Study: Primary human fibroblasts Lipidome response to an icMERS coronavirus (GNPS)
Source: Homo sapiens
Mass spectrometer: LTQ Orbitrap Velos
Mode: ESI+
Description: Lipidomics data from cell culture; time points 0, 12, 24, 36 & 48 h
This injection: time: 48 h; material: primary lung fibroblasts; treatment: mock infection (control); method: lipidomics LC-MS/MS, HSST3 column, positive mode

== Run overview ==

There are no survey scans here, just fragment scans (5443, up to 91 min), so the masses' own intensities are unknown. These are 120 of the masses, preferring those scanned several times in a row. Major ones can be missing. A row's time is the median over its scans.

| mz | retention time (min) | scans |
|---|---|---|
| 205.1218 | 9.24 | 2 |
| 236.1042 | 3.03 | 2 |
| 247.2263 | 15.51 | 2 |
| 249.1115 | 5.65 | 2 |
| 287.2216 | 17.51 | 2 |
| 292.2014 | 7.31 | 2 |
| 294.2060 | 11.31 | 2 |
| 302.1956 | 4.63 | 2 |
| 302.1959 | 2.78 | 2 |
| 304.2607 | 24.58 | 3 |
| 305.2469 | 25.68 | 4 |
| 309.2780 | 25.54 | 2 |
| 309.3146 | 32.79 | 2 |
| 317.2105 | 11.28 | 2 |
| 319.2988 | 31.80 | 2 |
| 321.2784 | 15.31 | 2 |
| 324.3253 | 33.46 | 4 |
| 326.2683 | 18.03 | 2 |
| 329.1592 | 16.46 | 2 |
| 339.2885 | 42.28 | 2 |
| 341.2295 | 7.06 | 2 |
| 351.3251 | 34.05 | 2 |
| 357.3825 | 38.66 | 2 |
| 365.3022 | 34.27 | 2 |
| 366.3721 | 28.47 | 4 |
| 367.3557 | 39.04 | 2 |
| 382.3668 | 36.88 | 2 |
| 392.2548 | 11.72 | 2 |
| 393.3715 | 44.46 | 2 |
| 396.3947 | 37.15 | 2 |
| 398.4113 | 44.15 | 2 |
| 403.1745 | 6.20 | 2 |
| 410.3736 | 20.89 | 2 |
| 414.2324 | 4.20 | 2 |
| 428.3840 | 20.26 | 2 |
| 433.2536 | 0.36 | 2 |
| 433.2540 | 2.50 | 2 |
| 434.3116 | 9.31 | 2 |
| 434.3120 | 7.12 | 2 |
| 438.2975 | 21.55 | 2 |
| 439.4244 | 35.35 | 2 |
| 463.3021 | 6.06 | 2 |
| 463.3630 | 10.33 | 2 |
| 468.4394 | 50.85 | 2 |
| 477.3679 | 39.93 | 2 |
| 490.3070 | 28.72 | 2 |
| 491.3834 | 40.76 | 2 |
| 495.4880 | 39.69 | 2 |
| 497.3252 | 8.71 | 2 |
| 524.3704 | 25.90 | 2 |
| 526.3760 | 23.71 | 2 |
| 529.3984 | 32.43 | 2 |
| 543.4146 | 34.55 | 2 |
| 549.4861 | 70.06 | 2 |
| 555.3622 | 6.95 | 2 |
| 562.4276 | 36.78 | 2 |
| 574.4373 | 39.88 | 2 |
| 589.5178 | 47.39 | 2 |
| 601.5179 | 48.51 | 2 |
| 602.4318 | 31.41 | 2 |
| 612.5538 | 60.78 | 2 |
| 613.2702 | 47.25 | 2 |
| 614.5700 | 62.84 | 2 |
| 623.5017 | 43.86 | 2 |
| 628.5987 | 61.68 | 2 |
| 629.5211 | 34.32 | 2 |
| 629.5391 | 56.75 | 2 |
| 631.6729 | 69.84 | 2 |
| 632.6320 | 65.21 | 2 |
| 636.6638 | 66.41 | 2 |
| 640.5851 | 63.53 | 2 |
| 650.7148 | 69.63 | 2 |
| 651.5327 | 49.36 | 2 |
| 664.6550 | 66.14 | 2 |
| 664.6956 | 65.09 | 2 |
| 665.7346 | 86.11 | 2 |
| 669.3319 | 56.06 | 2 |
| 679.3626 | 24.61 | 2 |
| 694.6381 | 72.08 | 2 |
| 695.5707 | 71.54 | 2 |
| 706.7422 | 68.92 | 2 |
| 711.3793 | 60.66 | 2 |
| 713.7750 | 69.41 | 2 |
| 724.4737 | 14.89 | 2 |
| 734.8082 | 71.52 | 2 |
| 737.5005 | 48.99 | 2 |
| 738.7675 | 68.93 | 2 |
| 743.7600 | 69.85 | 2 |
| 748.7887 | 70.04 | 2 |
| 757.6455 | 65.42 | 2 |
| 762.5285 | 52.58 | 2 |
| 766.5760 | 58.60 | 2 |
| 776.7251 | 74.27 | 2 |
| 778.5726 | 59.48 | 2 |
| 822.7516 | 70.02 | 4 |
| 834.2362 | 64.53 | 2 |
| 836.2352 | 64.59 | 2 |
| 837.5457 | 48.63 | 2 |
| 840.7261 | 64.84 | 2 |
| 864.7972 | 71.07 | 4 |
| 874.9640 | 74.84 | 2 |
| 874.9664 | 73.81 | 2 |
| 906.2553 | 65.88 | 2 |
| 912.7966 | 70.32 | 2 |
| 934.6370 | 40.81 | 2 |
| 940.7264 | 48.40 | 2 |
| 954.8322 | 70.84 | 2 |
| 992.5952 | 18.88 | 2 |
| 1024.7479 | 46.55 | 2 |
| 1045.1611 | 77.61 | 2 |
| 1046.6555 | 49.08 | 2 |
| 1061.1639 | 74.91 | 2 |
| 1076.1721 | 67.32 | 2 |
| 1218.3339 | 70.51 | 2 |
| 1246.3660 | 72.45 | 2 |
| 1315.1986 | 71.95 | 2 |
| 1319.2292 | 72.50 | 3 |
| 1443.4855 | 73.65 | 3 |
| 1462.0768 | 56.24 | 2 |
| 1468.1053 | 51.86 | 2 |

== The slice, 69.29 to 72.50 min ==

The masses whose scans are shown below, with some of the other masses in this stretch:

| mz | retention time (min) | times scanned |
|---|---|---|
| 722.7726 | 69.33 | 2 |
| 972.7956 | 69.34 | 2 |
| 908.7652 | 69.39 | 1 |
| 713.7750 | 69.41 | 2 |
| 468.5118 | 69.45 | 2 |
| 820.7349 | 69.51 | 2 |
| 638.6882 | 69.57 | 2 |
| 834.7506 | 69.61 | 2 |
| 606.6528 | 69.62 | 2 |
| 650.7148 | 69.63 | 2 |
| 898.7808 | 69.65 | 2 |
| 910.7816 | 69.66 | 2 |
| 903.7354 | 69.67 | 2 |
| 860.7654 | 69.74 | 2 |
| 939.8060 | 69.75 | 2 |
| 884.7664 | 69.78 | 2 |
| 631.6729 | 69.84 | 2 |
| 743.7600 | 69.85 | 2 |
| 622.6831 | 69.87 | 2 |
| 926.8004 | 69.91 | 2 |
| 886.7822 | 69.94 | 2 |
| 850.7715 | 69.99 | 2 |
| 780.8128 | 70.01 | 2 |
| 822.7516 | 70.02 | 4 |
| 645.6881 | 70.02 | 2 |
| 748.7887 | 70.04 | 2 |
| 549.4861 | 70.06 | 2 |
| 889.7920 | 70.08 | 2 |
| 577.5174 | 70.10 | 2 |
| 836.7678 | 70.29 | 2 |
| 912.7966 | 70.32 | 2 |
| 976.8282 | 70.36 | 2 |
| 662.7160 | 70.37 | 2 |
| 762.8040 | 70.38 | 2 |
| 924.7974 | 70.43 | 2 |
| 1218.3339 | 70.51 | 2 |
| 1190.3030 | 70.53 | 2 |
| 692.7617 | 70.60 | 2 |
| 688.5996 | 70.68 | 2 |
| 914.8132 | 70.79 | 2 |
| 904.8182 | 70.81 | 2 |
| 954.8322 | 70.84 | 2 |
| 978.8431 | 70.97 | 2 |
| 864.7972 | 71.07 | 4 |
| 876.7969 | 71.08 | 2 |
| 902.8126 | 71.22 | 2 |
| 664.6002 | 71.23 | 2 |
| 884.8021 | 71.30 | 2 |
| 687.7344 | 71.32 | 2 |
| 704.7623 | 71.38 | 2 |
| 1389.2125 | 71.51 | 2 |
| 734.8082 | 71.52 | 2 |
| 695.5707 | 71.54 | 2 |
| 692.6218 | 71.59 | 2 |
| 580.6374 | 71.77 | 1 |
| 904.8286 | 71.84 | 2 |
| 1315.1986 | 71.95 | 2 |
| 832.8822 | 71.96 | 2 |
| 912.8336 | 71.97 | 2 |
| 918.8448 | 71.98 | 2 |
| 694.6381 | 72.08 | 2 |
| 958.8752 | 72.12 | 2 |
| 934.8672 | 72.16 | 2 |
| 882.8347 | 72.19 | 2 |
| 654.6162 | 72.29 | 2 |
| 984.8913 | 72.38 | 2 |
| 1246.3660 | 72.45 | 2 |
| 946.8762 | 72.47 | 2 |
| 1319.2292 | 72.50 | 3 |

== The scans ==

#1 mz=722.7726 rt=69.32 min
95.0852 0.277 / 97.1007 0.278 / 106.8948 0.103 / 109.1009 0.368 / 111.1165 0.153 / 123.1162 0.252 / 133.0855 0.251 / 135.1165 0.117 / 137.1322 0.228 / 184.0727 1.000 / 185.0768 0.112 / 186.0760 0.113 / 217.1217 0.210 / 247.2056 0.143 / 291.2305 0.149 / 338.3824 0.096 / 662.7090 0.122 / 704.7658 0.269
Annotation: Mass differences fit H2O to 704.7658. Fragments with one fitting formula: 137.1322 C10H17+, 135.1165 C10H15+, 123.1162 C9H15+, 111.1165 C8H15+, 109.1009 C8H13+, 97.1007 C7H13+, 95.0852 C7H11+.

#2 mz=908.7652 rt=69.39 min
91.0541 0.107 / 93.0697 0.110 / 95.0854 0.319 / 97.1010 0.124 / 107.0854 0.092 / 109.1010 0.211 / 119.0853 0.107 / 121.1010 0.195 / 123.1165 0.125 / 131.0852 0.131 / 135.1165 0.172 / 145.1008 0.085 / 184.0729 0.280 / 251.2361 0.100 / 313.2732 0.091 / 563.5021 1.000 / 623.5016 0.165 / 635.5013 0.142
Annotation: Level 3: TG 55:7 | C58H98O6 | [M+NH4]+. Sum composition; the individual chains are not resolved.
Peak formulas, by exact mass: 91.0541: C7H7+; 93.0697: C7H9+; 95.0854: C7H11+; 97.1010: C7H13+; 107.0854: C8H11+; 109.1010: C8H13+; 119.0853: C9H11+; 121.1010: C9H13+; 123.1165: C9H15+; 131.0852: C10H11+; 135.1165: C10H15+; 145.1008: C11H13+; 251.2361: C17H31O+; 313.2732: C19H37O3+; 563.5021: C36H67O4+; 623.5016: C41H67O4+; 635.5013: C42H67O4+

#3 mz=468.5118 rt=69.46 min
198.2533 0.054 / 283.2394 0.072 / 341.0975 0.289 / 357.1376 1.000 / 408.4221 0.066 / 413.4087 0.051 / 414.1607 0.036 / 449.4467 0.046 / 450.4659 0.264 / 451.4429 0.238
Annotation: The ion is C31H66NO+. A better scan would help confirm this. Much of the strong signal is not assigned to this ion.

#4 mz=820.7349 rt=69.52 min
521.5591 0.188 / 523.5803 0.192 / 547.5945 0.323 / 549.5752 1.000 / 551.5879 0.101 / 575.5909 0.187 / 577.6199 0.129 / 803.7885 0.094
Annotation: The ion is C51H98NO6+. A better scan would help confirm this. Much of the strong signal is not assigned to this ion.

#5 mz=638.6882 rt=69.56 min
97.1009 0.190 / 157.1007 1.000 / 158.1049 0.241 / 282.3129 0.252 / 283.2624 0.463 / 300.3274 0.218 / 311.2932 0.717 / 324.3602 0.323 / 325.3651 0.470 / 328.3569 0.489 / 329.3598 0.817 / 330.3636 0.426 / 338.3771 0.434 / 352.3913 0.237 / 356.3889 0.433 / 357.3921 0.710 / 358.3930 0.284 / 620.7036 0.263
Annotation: Fragments with one fitting formula: 157.1007 C12H13+, 97.1009 C7H13+.

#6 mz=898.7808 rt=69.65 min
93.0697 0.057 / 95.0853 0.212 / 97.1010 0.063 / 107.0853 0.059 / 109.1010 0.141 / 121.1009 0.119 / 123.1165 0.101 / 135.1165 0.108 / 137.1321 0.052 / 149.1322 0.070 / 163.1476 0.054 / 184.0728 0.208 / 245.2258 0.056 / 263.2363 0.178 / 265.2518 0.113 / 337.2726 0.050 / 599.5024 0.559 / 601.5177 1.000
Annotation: Lipid: TG 54:5 (C57H100O6, [M+NH4]+). Sum composition; the individual chains are not resolved.
Peak formulas, by exact mass: 93.0697: C7H9+; 95.0853: C7H11+; 97.1010: C7H13+; 107.0853: C8H11+; 109.1010: C8H13+; 121.1009: C9H13+; 123.1165: C9H15+; 135.1165: C10H15+; 137.1321: C10H17+; 149.1322: C11H17+; 163.1476: C12H19+; 245.2258: C18H29+; 263.2363: C18H31O+; 265.2518: C18H33O+; 337.2726: C21H37O3+; 599.5024: C39H67O4+; 601.5177: C39H69O4+

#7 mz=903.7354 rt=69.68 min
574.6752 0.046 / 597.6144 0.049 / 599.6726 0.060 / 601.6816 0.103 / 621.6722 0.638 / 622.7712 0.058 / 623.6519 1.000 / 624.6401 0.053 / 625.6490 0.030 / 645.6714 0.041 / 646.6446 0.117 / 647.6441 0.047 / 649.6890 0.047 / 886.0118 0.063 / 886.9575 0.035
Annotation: Appears at about the same time as scan 6, and together they fit one molecule, C57H100O6, as [M+NH4]+ there and [M+Na]+ here. The ion is then C57H100NaO6+.
Peak formulas, by exact mass: 597.6144: C39H81O3+; 623.6519: C45H83+

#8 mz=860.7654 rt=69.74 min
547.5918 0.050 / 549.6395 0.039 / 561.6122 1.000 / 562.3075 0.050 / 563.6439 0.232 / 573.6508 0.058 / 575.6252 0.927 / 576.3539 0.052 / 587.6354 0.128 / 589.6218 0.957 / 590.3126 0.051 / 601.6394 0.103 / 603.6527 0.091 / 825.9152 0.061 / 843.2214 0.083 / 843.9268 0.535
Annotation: The ion is C54H102NO6+. A better scan would help confirm this.

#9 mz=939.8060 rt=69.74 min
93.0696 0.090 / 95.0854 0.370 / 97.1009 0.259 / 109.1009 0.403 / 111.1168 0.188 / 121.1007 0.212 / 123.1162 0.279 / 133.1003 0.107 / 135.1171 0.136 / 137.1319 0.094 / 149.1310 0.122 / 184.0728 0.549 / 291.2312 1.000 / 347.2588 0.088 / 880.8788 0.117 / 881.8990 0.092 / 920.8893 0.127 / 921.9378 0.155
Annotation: Fragments with one fitting formula: 137.1319 C10H17+, 135.1171 C10H15+, 133.1003 C10H13+, 123.1162 C9H15+, 121.1007 C9H13+, 111.1168 C8H15+, 109.1009 C8H13+, 97.1009 C7H13+, 95.0854 C7H11+, 93.0696 C7H9+.

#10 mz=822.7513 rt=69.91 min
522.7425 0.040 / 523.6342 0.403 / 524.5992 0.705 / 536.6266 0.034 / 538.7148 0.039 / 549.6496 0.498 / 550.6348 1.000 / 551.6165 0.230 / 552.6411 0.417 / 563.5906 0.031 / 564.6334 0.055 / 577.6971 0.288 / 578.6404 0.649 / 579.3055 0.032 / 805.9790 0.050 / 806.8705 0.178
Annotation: Tentative composition C51H100NO6+.

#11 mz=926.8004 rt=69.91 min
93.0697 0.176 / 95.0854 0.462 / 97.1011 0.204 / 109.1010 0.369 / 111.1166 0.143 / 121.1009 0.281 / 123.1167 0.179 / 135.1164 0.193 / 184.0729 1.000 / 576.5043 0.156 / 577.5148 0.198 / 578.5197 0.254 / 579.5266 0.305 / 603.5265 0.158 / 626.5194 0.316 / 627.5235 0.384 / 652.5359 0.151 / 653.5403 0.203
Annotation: Fragments with one fitting formula: 135.1164 C10H15+, 123.1167 C9H15+, 121.1009 C9H13+, 111.1166 C8H15+, 109.1010 C8H13+, 97.1011 C7H13+, 95.0854 C7H11+, 93.0697 C7H9+.

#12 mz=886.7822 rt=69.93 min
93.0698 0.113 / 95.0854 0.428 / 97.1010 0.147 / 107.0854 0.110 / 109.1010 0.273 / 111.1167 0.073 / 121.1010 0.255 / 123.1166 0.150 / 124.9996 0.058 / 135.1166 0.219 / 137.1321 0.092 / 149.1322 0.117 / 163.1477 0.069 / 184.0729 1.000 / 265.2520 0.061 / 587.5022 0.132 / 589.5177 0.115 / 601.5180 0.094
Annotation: Fragments with one fitting formula: 163.1477 C12H19+, 149.1322 C11H17+, 137.1321 C10H17+, 135.1166 C10H15+, 123.1166 C9H15+, 121.1010 C9H13+, 111.1167 C8H15+, 109.1010 C8H13+, 107.0854 C8H11+, 97.1010 C7H13+, 95.0854 C7H11+, 93.0698 C7H9+.

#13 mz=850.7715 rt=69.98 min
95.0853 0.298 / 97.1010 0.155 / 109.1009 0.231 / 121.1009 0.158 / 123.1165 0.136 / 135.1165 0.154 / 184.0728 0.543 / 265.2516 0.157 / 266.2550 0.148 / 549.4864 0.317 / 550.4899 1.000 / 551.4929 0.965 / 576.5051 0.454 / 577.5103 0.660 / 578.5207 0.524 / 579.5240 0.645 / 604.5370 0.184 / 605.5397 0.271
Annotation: Fragments with one fitting formula: 135.1165 C10H15+, 123.1165 C9H15+, 121.1009 C9H13+, 109.1009 C8H13+, 97.1010 C7H13+, 95.0853 C7H11+.

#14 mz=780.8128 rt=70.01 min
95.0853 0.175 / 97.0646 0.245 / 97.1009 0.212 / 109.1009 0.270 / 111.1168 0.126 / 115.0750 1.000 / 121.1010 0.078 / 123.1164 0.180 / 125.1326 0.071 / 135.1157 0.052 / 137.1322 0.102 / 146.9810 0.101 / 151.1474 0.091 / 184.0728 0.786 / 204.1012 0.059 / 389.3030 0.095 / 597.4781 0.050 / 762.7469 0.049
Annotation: Fragments with one fitting formula: 151.1474 C11H19+, 137.1322 C10H17+, 125.1326 C9H17+, 123.1164 C9H15+, 121.1010 C9H13+, 111.1168 C8H15+, 109.1009 C8H13+, 97.1009 C7H13+, 95.0853 C7H11+.

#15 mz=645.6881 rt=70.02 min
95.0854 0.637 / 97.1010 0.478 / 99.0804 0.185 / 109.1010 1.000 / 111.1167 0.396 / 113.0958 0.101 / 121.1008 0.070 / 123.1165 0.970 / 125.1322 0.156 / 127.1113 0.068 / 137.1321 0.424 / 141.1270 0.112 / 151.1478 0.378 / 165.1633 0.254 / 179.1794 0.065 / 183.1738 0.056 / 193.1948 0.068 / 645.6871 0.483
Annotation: Tentative composition C45H89O+. Confidence 0.56.
Peak formulas, by exact mass: 95.0854: C7H11+; 97.1010: C7H13+; 99.0804: C6H11O+; 109.1010: C8H13+; 111.1167: C8H15+; 113.0958: C7H13O+; 121.1008: C9H13+; 123.1165: C9H15+; 125.1322: C9H17+; 127.1113: C8H15O+; 137.1321: C10H17+; 141.1270: C9H17O+; 151.1478: C11H19+; 165.1633: C12H21+; 179.1794: C13H23+; 183.1738: C12H23O+; 193.1948: C14H25+; 645.6871: precursor

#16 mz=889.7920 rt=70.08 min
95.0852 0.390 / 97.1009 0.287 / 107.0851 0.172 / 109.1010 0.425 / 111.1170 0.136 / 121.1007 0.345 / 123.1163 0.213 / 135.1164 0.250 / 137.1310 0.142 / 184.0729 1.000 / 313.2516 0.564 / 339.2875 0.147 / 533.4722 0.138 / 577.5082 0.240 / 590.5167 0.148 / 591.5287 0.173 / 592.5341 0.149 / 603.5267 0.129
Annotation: Fragments with one fitting formula: 135.1164 C10H15+, 123.1163 C9H15+, 121.1007 C9H13+, 111.1170 C8H15+, 109.1010 C8H13+, 107.0851 C8H11+, 97.1009 C7H13+, 95.0852 C7H11+.

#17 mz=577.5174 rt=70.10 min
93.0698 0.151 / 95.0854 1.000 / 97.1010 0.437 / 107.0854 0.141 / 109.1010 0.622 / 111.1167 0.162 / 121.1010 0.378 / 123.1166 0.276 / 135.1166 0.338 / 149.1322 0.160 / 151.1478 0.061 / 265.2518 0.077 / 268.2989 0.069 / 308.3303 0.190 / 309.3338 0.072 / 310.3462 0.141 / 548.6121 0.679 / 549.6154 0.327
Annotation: Ion C37H69O4+, likely [M+H-H2O]+ of C37H70O5; structure open. Confidence 0.90. Likely class: Glycerolipids.
Peak formulas, by exact mass: 93.0698: C7H9+; 95.0854: C7H11+; 97.1010: C7H13+; 107.0854: C8H11+; 109.1010: C8H13+; 111.1167: C8H15+; 121.1010: C9H13+; 123.1166: C9H15+; 135.1166: C10H15+; 149.1322: C11H17+; 151.1478: C11H19+; 265.2518: C18H33O+

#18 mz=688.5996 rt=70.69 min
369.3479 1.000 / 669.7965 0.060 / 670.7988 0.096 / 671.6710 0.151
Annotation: [M+NH4]+ of CE 20:5, C47H74O2 (rule-based lipid annotation). The chain is known only by its carbons and double bonds.

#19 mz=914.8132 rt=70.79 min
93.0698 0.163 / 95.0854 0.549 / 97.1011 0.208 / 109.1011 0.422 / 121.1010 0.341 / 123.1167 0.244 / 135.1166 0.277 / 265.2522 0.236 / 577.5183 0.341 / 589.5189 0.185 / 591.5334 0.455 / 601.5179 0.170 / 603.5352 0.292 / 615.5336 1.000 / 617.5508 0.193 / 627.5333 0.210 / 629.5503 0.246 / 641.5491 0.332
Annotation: triacylglycerol; TG 55:4; C58H104O6; [M+NH4]+. Only the total of carbons and double bonds is known.
Peak formulas, by exact mass: 93.0698: C7H9+; 95.0854: C7H11+; 97.1011: C7H13+; 109.1011: C8H13+; 121.1010: C9H13+; 123.1167: C9H15+; 135.1166: C10H15+; 265.2522: C18H33O+; 577.5183: C37H69O4+; 589.5189: C38H69O4+; 591.5334: C38H71O4+; 601.5179: C39H69O4+; 603.5352: C39H71O4+; 615.5336: C40H71O4+; 617.5508: C40H73O4+; 627.5333: C41H71O4+; 629.5503: C41H73O4+; 641.5491: C42H73O4+

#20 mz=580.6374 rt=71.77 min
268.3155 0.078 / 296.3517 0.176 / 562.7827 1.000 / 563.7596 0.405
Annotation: Tentative composition C39H82NO+.

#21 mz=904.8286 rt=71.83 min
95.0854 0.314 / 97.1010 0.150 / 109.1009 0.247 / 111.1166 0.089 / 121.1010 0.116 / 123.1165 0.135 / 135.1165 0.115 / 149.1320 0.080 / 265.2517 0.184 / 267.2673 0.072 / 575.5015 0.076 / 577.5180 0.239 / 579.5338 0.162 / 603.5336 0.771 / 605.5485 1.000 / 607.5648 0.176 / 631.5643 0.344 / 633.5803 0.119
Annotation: Level 3: TG 54:2 | C57H106O6 | [M+NH4]+.
Peak formulas, by exact mass: 95.0854: C7H11+; 97.1010: C7H13+; 109.1009: C8H13+; 111.1166: C8H15+; 121.1010: C9H13+; 123.1165: C9H15+; 135.1165: C10H15+; 149.1320: C11H17+; 265.2517: C18H33O+; 267.2673: C18H35O+; 575.5015: C37H67O4+; 577.5180: C37H69O4+; 579.5338: C37H71O4+; 603.5336: C39H71O4+; 605.5485: C39H73O4+; 607.5648: C39H75O4+; 631.5643: C41H75O4+; 633.5803: C41H77O4+

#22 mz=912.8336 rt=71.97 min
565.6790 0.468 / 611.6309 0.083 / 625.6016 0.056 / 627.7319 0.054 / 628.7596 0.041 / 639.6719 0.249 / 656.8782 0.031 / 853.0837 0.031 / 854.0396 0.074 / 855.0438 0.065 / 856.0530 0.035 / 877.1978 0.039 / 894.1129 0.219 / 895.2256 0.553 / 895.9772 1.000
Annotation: Tentative composition C59H110NO5+. A better scan would help confirm this. Much of the strong signal is not assigned to this ion.

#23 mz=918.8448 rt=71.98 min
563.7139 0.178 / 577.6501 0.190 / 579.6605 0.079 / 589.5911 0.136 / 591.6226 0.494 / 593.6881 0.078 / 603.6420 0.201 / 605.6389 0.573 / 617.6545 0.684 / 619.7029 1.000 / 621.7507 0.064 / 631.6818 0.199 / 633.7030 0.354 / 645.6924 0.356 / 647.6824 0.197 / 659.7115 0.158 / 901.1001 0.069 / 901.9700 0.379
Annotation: Tentative composition C58H112NO6+.

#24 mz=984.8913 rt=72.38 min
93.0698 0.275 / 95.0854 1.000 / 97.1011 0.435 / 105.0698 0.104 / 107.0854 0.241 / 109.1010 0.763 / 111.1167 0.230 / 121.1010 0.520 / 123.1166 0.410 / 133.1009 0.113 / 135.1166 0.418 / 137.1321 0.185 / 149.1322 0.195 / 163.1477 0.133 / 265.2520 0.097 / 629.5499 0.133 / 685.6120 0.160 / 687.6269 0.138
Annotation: Tentative composition C63H118NO6+.
Peak formulas, by exact mass: 93.0698: C7H9+; 95.0854: C7H11+; 97.1011: C7H13+; 105.0698: C8H9+; 107.0854: C8H11+; 109.1010: C8H13+; 111.1167: C8H15+; 121.1010: C9H13+; 123.1166: C9H15+; 133.1009: C10H13+; 135.1166: C10H15+; 137.1321: C10H17+; 149.1322: C11H17+; 163.1477: C12H19+; 265.2520: C18H33O+; 629.5499: C41H73O4+; 685.6120: C45H81O4+; 687.6269: C45H83O4+

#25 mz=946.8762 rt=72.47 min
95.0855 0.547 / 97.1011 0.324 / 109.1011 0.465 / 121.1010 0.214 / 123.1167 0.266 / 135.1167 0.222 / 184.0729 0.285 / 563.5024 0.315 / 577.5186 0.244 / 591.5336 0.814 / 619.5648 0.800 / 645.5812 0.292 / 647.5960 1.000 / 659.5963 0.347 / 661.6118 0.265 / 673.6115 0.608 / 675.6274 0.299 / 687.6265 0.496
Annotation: Level 3: TG 57:2 | C60H112O6 | [M+NH4]+. Sum composition; the individual chains are not resolved.
Peak formulas, by exact mass: 95.0855: C7H11+; 97.1011: C7H13+; 109.1011: C8H13+; 121.1010: C9H13+; 123.1167: C9H15+; 135.1167: C10H15+; 563.5024: C36H67O4+; 577.5186: C37H69O4+; 591.5336: C38H71O4+; 619.5648: C40H75O4+; 645.5812: C42H77O4+; 647.5960: C42H79O4+; 659.5963: C43H79O4+; 661.6118: C43H81O4+; 673.6115: C44H81O4+; 675.6274: C44H83O4+; 687.6265: C45H83O4+

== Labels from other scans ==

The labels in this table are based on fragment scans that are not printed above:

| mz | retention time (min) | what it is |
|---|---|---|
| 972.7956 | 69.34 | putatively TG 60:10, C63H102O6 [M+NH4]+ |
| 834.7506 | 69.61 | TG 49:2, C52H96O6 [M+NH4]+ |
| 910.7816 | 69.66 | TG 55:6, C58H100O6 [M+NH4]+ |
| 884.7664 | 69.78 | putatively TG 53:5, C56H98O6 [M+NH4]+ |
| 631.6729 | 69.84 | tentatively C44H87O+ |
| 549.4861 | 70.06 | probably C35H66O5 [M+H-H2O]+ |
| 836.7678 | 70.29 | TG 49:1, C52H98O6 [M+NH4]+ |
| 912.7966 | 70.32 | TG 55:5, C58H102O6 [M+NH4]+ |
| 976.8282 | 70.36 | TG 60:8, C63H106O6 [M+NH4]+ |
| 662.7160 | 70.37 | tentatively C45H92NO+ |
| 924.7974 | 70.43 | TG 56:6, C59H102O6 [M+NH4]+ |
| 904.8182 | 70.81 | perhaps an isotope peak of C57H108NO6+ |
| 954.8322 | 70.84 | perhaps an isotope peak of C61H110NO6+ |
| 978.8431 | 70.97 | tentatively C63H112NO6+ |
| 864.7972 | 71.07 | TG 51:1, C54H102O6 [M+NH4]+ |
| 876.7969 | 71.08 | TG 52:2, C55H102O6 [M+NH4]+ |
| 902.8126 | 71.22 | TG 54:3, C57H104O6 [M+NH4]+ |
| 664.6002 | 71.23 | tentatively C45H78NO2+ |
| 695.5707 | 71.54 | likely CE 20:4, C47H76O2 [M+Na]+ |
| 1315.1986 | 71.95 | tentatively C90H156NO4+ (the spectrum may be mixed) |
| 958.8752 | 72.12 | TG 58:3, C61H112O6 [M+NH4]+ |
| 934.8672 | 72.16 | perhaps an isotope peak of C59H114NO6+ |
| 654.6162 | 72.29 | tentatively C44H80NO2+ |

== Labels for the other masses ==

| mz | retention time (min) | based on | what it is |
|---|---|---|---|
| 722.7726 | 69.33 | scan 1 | unknown |
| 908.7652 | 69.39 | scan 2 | TG 55:7, C58H98O6 [M+NH4]+ |
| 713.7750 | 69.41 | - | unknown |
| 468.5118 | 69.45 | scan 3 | probably C31H66NO+ (the spectrum may be mixed) |
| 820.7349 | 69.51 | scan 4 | probably C51H98NO6+ (the spectrum may be mixed) |
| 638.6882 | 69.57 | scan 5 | unknown |
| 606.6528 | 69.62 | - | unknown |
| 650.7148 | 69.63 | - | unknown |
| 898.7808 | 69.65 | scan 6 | TG 54:5, C57H100O6 [M+NH4]+ |
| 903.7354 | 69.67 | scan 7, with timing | probably [M+Na]+ of the molecule that gives 898.7808 (TG 54:5) |
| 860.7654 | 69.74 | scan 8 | probably C54H102NO6+ |
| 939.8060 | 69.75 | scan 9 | unknown |
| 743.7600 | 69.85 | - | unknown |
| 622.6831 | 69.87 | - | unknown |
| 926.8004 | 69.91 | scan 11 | unknown |
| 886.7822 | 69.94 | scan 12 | unknown |
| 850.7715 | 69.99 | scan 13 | unknown |
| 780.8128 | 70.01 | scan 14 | unknown |
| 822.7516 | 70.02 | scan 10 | tentatively C51H100NO6+ |
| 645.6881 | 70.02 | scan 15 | tentatively C45H89O+ |
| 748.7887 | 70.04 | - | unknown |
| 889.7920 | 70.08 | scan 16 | unknown |
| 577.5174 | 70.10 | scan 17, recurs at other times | probably C37H70O5 [M+H-H2O]+ (perhaps background, or a peak's tail) |
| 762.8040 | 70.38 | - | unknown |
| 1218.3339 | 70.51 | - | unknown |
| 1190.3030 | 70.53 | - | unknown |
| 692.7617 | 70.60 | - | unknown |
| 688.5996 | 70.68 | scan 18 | CE 20:5, C47H74O2 [M+NH4]+ |
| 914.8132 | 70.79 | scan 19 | TG 55:4, C58H104O6 [M+NH4]+ |
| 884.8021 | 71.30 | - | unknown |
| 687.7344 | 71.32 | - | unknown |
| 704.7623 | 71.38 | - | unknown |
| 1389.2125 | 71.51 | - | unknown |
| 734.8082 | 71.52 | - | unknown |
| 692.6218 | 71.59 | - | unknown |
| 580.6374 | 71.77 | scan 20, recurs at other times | tentatively C39H82NO+ (perhaps background, or a peak's tail) |
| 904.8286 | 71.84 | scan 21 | TG 54:2, C57H106O6 [M+NH4]+ |
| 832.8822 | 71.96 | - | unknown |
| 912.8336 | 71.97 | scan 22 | tentatively C59H110NO5+ (the spectrum may be mixed) |
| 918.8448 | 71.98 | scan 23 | tentatively C58H112NO6+ |
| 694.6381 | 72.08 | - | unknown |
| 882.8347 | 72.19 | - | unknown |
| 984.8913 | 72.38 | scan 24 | tentatively C63H118NO6+ |
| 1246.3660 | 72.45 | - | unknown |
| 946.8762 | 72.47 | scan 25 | TG 57:2, C60H112O6 [M+NH4]+ |
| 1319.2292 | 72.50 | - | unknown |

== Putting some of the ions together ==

- At 69.65 min, 2 masses probably come from one molecule, TG 54:5 (C57H100O6): 898.7808 [M+NH4]+ and 903.7354 [M+Na]+.